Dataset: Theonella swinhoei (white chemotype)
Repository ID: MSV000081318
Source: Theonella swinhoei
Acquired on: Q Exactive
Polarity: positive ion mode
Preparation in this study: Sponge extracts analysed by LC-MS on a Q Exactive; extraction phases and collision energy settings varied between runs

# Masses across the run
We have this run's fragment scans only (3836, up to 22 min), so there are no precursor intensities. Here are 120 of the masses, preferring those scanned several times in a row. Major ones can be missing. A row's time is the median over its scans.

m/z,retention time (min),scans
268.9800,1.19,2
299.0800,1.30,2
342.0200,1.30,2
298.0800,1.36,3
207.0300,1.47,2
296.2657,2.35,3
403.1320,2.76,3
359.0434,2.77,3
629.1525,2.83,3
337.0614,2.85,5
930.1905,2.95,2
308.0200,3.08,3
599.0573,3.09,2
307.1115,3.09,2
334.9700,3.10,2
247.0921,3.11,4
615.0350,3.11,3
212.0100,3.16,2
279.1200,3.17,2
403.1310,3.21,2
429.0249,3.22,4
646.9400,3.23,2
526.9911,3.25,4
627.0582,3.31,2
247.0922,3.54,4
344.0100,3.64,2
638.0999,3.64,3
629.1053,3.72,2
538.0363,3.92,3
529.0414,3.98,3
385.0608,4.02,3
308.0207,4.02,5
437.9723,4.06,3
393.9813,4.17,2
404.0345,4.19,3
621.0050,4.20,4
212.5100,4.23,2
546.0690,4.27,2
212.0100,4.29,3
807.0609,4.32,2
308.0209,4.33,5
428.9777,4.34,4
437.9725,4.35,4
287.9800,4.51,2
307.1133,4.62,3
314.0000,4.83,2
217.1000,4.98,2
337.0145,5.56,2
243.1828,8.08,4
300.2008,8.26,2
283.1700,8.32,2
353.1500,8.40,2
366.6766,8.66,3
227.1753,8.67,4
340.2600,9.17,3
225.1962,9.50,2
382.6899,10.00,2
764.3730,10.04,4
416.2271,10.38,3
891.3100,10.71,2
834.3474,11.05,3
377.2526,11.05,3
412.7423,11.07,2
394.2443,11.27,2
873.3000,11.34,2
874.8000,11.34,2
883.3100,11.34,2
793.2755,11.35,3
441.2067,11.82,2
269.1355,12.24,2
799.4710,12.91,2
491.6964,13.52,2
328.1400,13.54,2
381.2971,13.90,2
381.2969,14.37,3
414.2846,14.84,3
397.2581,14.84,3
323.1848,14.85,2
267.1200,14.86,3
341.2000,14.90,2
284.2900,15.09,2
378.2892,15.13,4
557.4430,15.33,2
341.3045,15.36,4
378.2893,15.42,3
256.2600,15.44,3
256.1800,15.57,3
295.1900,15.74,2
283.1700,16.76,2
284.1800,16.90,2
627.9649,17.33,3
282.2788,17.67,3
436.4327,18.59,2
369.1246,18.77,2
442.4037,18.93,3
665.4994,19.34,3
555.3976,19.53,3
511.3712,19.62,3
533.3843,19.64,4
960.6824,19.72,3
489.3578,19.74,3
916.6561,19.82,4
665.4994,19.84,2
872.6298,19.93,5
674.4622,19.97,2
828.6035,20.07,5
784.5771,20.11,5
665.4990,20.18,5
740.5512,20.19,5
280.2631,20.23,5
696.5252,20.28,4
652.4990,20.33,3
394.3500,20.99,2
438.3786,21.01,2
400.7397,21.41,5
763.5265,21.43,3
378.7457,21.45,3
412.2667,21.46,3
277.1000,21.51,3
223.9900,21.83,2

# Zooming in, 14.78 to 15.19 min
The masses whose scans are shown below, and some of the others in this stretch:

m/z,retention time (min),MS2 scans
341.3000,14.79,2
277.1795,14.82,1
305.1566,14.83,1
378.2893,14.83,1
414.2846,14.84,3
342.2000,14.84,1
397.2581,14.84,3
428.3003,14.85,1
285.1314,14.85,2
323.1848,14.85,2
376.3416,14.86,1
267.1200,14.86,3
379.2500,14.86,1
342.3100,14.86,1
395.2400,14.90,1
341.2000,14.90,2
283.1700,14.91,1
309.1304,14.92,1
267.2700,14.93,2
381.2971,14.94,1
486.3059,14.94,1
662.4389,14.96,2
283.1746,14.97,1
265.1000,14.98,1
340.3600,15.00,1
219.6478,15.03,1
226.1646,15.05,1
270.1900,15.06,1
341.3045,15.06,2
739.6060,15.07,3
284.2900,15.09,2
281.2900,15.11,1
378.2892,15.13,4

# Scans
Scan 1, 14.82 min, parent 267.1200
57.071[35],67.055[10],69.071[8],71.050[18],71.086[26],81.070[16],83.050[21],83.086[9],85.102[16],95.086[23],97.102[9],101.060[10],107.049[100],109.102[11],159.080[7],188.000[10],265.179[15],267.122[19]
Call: Tentative composition C12H20NaO5+. The call may need more than this one scan. Estimated probability 0.60.
Assigned peaks:
267.122: C12H20NaO5+ precursor
159.080: C11H11O+
109.102: C8H13+
107.049: C7H7O+
101.060: C5H9O2+
97.102: C7H13+
95.086: C7H11+
85.102: C6H13+
83.086: C6H11+
83.050: C5H7O+
81.070: C6H9+
71.086: C5H11+
71.050: C4H7O+
69.071: C5H9+
67.055: C5H7+
57.071: C4H9+

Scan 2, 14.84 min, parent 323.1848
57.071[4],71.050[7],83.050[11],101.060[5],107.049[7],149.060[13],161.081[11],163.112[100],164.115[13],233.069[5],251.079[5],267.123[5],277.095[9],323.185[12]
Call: By mass alone: 107.049 C7H7O+, 101.060 C5H9O2+, 83.050 C5H7O+, 71.050 C4H7O+.

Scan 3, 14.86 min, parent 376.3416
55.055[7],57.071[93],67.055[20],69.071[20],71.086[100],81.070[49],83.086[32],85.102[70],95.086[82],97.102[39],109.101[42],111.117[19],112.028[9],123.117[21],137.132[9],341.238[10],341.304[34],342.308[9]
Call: Likely the lipid MG 18:0 (C21H42O4, [M+NH4]+). Estimated probability 0.86.
Assigned peaks:
137.132: C10H17+
123.117: C9H15+
111.117: C8H15+
109.101: C8H13+
97.102: C7H13+
95.086: C7H11+
85.102: C6H13+
83.086: C6H11+
81.070: C6H9+
71.086: C5H11+
69.071: C5H9+
67.055: C5H7+
57.071: C4H9+
55.055: C4H7+

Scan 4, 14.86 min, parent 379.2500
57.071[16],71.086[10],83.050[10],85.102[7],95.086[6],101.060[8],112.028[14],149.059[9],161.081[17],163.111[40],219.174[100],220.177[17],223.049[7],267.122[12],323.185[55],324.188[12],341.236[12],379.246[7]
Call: By mass alone: 101.060 C5H9O2+, 95.086 C7H11+, 85.102 C6H13+, 83.050 C5H7O+, 71.086 C5H11+, 57.071 C4H9+.

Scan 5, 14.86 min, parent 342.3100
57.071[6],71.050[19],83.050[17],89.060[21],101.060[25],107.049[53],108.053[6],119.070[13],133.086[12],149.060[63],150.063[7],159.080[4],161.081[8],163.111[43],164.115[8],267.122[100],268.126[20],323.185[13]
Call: By mass alone: 119.070 C5H11O3+, 107.049 C7H7O+, 101.060 C5H9O2+, 89.060 C4H9O2+, 83.050 C5H7O+, 71.050 C4H7O+. Possible markers: 89.060 (polyethylene glycol unit).

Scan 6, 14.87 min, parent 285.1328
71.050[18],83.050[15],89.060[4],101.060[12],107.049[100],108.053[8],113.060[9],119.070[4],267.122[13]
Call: C14H21O6+; most likely C14H20O6 as [M+H]+. No structure assigned. Estimated probability 0.98.
Assigned peaks:
119.070: C5H11O3+
113.060: C6H9O2+
107.049: C7H7O+
101.060: C5H9O2+
89.060: C4H9O2+
83.050: C5H7O+
71.050: C4H7O+
Ranked candidates for C14H20O6 [M+H]+:
0.18 O=C(CCc1ccc(O)cc1)OCC(CO)(CO)CO (in silico)
0.82 other

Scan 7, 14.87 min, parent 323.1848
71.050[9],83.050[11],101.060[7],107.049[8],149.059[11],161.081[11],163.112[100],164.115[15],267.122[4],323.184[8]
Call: By mass alone: 107.049 C7H7O+, 101.060 C5H9O2+, 83.050 C5H7O+, 71.050 C4H7O+.

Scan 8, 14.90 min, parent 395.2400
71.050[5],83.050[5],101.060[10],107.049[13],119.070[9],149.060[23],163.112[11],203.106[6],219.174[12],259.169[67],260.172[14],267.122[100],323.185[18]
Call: By mass alone: 119.070 C5H11O3+, 107.049 C7H7O+, 101.060 C5H9O2+, 83.050 C5H7O+, 71.050 C4H7O+.

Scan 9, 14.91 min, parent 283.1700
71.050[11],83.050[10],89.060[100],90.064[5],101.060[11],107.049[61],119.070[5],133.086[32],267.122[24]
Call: By mass alone: 133.086 C6H13O3+, 107.049 C7H7O+, 101.060 C5H9O2+, 89.060 C4H9O2+, 83.050 C5H7O+, 71.050 C4H7O+. Possible markers: 133.086 (polyethylene glycol unit), 89.060 (polyethylene glycol unit).

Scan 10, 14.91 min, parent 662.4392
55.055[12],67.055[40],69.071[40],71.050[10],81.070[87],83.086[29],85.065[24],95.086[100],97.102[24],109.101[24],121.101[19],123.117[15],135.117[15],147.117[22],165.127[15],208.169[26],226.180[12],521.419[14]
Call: Tentative composition C34H65NO9P+. Estimated probability 0.71.
Assigned peaks:
165.127: C11H17O+
147.117: C11H15+
135.117: C10H15+
123.117: C9H15+
121.101: C9H13+
109.101: C8H13+
97.102: C7H13+
95.086: C7H11+
85.065: C5H9O+
83.086: C6H11+
81.070: C6H9+
71.050: C4H7O+
69.071: C5H9+
67.055: C5H7+
55.055: C4H7+

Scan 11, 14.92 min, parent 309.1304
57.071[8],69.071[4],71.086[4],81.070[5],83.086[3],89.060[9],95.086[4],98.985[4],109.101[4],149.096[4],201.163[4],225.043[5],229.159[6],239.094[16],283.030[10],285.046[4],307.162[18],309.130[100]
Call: Tentative composition C14H22NaO6+.

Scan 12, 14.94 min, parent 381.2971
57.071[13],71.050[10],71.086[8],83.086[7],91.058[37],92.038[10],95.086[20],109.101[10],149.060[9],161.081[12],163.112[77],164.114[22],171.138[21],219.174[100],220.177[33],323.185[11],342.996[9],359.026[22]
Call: Composition C21H42NaO4+; not identified further. This ion alone may not settle the call. Some main peaks are unassigned, so the spectrum may be mixed.

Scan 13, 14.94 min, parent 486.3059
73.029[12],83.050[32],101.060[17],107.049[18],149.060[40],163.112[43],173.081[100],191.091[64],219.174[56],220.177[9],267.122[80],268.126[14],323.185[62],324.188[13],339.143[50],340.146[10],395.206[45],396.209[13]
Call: By mass alone: 107.049 C7H7O+, 101.060 C5H9O2+, 83.050 C5H7O+, 73.029 C3H5O2+.

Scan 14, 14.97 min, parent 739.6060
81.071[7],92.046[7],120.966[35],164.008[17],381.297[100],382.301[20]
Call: Composition C42H84NaO8+; not identified further.

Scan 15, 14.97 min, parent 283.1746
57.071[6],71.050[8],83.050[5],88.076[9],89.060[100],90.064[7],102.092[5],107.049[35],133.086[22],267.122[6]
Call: [M+H]+ of C12H26O7, probably Hexaethylene glycol, OCCOCCOCCOCCOCCOCCO. Estimated probability 0.77. Class: Organooxygen compounds.
Assigned peaks:
133.086: C6H13O3+
107.049: C7H7O+
89.060: C4H9O2+
83.050: C5H7O+
71.050: C4H7O+
57.071: C4H9+
Ranked candidates for C12H26O7 [M+H]+:
0.77 Hexaethylene glycol, OCCOCCOCCOCCOCCOCCO
0.23 other

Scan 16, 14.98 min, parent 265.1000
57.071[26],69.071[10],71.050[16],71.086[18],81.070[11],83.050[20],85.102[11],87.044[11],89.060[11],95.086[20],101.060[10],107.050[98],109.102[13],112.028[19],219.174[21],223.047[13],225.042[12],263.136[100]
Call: By mass alone: 109.102 C8H13+, 107.050 C7H7O+, 101.060 C5H9O2+, 95.086 C7H11+, 87.044 C4H7O2+, 85.102 C6H13+, 83.050 C5H7O+, 81.070 C6H9+, 71.086 C5H11+, 71.050 C4H7O+, 69.071 C5H9+.

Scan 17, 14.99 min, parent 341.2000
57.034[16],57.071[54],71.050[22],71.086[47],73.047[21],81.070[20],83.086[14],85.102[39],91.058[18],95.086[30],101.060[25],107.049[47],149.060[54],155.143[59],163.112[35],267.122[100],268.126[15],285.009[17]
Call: By mass alone: 107.049 C7H7O+, 101.060 C5H9O2+, 95.086 C7H11+, 85.102 C6H13+, 83.086 C6H11+, 81.070 C6H9+, 71.086 C5H11+, 71.050 C4H7O+.

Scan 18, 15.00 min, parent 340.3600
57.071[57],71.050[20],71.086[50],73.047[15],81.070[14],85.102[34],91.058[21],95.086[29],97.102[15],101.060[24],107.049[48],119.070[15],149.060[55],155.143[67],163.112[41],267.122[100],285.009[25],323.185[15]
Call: By mass alone: 119.070 C5H11O3+, 107.049 C7H7O+, 101.060 C5H9O2+, 97.102 C7H13+, 95.086 C7H11+, 85.102 C6H13+, 81.070 C6H9+, 71.086 C5H11+, 71.050 C4H7O+.

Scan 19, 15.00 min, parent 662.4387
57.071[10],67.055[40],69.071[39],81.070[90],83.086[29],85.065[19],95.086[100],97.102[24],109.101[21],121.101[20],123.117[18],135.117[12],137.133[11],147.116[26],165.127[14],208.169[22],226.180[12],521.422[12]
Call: Tentative composition C34H65NO9P+. Estimated probability 0.71.
Assigned peaks:
521.422: C32H57O5+
165.127: C11H17O+
147.116: C11H15+
137.133: C10H17+
135.117: C10H15+
123.117: C9H15+
121.101: C9H13+
109.101: C8H13+
97.102: C7H13+
95.086: C7H11+
85.065: C5H9O+
83.086: C6H11+
81.070: C6H9+
69.071: C5H9+
67.055: C5H7+
57.071: C4H9+

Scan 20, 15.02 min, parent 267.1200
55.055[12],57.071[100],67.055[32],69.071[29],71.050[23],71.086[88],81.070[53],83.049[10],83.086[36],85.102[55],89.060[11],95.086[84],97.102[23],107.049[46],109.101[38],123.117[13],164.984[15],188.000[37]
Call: Appears at about the same time as scan 6, and the two masses fit one molecule, C14H20O6, as [M+H]+ there and [M+H-H2O]+ here. From this scan alone: Tentative composition C12H20NaO5+. The call may need more than this one scan. Estimated probability 0.58.
Assigned peaks:
123.117: C9H15+
109.101: C8H13+
107.049: C7H7O+
97.102: C7H13+
95.086: C7H11+
89.060: C4H9O2+
85.102: C6H13+
83.086: C6H11+
83.049: C5H7O+
81.070: C6H9+
71.086: C5H11+
71.050: C4H7O+
69.071: C5H9+
67.055: C5H7+
57.071: C4H9+
55.055: C4H7+

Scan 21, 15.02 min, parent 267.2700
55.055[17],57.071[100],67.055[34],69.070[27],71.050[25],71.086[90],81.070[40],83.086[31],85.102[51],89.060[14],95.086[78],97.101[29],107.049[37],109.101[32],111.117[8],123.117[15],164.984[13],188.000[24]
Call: By mass alone: 123.117 C9H15+, 111.117 C8H15+, 109.101 C8H13+, 97.101 C7H13+, 95.086 C7H11+, 85.102 C6H13+, 83.086 C6H11+, 81.070 C6H9+, 71.086 C5H11+, 71.050 C4H7O+, 69.070 C5H9+, 67.055 C5H7+, 55.055 C4H7+.

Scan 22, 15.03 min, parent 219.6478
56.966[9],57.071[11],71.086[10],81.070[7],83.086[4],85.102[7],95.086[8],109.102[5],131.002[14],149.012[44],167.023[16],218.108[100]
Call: Unassigned.

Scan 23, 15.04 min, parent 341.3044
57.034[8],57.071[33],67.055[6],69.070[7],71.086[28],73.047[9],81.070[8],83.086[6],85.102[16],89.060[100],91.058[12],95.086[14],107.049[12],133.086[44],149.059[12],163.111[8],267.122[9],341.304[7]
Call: Composition C21H41O3+; not identified further. Estimated probability 0.99.
Assigned peaks:
341.304: C21H41O3+ precursor
107.049: C7H7O+
95.086: C7H11+
85.102: C6H13+
83.086: C6H11+
81.070: C6H9+
71.086: C5H11+
69.070: C5H9+
67.055: C5H7+
57.071: C4H9+
57.034: C3H5O+

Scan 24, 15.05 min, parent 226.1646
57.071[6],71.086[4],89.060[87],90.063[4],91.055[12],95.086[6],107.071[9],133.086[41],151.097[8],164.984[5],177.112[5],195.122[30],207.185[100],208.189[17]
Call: C9H24NO5+; most likely C9H20O5 as [M+NH4]+. No structure assigned. Estimated probability 0.97. Class: Organooxygen compounds.
Assigned peaks:
195.122: C8H19O5+ (CH5N lost)
177.112: C8H17O4+
151.097: C6H15O4+ (C3H9NO lost)
133.086: C6H13O3+
107.071: C4H11O3+
95.086: C7H11+
91.055: C7H7+
89.060: C4H9O2+
71.086: C5H11+
57.071: C4H9+
Ranked candidates for C9H20O5 [M+NH4]+:
0.38 COCCOCCOCCOCCO
0.62 other

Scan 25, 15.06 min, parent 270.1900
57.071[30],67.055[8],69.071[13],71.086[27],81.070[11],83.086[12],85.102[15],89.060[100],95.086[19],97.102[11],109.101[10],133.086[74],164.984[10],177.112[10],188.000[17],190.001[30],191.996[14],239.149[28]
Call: [M+NH4]+ of C11H24O6; a weak lead is 2,5,8,11,14-Pentaoxahexadecan-16-ol, COCCOCCOCCOCCOCCO or something close to it. Estimated probability 0.58.
Assigned peaks:
177.112: C8H17O4+
133.086: C6H13O3+
109.101: C8H13+
97.102: C7H13+
95.086: C7H11+
89.060: C4H9O2+
85.102: C6H13+
83.086: C6H11+
81.070: C6H9+
71.086: C5H11+
69.071: C5H9+
67.055: C5H7+
57.071: C4H9+
Ranked candidates for C11H24O6 [M+NH4]+:
0.39 2,5,8,11,14-Pentaoxahexadecan-16-ol, COCCOCCOCCOCCOCCO
0.61 other

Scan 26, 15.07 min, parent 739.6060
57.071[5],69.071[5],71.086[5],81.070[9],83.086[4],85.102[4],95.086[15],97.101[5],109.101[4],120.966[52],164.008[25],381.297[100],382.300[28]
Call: Composition C42H84NaO8+; not identified further.

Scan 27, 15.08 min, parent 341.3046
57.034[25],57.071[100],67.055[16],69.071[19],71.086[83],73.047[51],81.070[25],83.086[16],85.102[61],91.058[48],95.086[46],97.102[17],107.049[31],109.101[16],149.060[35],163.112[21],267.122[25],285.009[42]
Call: Likely the lipid MG 18:0 (C21H42O4, [M+H-H2O]+). Estimated probability 0.80.
Assigned peaks:
163.112: C11H15O+
109.101: C8H13+
107.049: C7H7O+
97.102: C7H13+
95.086: C7H11+
85.102: C6H13+
83.086: C6H11+
81.070: C6H9+
71.086: C5H11+
69.071: C5H9+
67.055: C5H7+
57.071: C4H9+
57.034: C3H5O+

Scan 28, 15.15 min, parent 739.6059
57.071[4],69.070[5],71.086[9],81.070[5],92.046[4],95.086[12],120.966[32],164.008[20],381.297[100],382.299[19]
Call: Composition C42H84NaO8+; not identified further.

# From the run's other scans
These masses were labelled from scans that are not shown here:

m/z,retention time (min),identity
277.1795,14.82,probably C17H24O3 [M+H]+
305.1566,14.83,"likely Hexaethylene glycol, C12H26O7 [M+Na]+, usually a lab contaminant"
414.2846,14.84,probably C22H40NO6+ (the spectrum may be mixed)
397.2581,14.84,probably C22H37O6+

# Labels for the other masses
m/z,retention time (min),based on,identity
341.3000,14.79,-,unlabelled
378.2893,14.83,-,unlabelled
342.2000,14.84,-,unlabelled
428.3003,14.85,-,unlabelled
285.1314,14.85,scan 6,probably C14H20O6 [M+H]+
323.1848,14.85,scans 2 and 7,unlabelled
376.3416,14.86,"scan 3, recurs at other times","likely MG 18:0, C21H42O4 [M+NH4]+ (perhaps background, or a peak's tail)"
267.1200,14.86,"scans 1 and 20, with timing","tentatively C12H20NaO5+, though it may just be [M+H-H2O]+ of the molecule that gives 285.1314 (C14H20O6)"
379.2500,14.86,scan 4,unlabelled
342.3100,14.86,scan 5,unlabelled
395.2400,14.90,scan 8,unlabelled
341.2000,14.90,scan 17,unlabelled
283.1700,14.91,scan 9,unlabelled
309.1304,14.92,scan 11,tentatively C14H22NaO6+
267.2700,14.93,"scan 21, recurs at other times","unlabelled (perhaps background, or a peak's tail)"
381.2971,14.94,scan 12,probably C21H42NaO4+ (the spectrum may be mixed)
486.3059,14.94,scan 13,unlabelled
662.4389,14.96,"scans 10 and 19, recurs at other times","tentatively C34H65NO9P+ (perhaps background, or a peak's tail)"
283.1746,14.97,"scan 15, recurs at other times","likely Hexaethylene glycol, C12H26O7 [M+H]+, usually a lab contaminant (perhaps background, or a peak's tail)"
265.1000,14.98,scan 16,unlabelled
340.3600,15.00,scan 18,unlabelled
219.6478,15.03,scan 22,unlabelled
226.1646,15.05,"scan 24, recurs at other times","probably C9H20O5 [M+NH4]+ (perhaps background, or a peak's tail)"
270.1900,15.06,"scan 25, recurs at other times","tentatively 2,5,8,11,14-Pentaoxahexadecan-16-ol or an isomer, C11H24O6 [M+NH4]+, usually a lab contaminant (perhaps background, or a peak's tail)"
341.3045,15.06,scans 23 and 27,"likely MG 18:0, C21H42O4 [M+H-H2O]+"
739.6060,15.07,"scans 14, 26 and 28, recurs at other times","probably C42H84NaO8+ (perhaps background, or a peak's tail)"
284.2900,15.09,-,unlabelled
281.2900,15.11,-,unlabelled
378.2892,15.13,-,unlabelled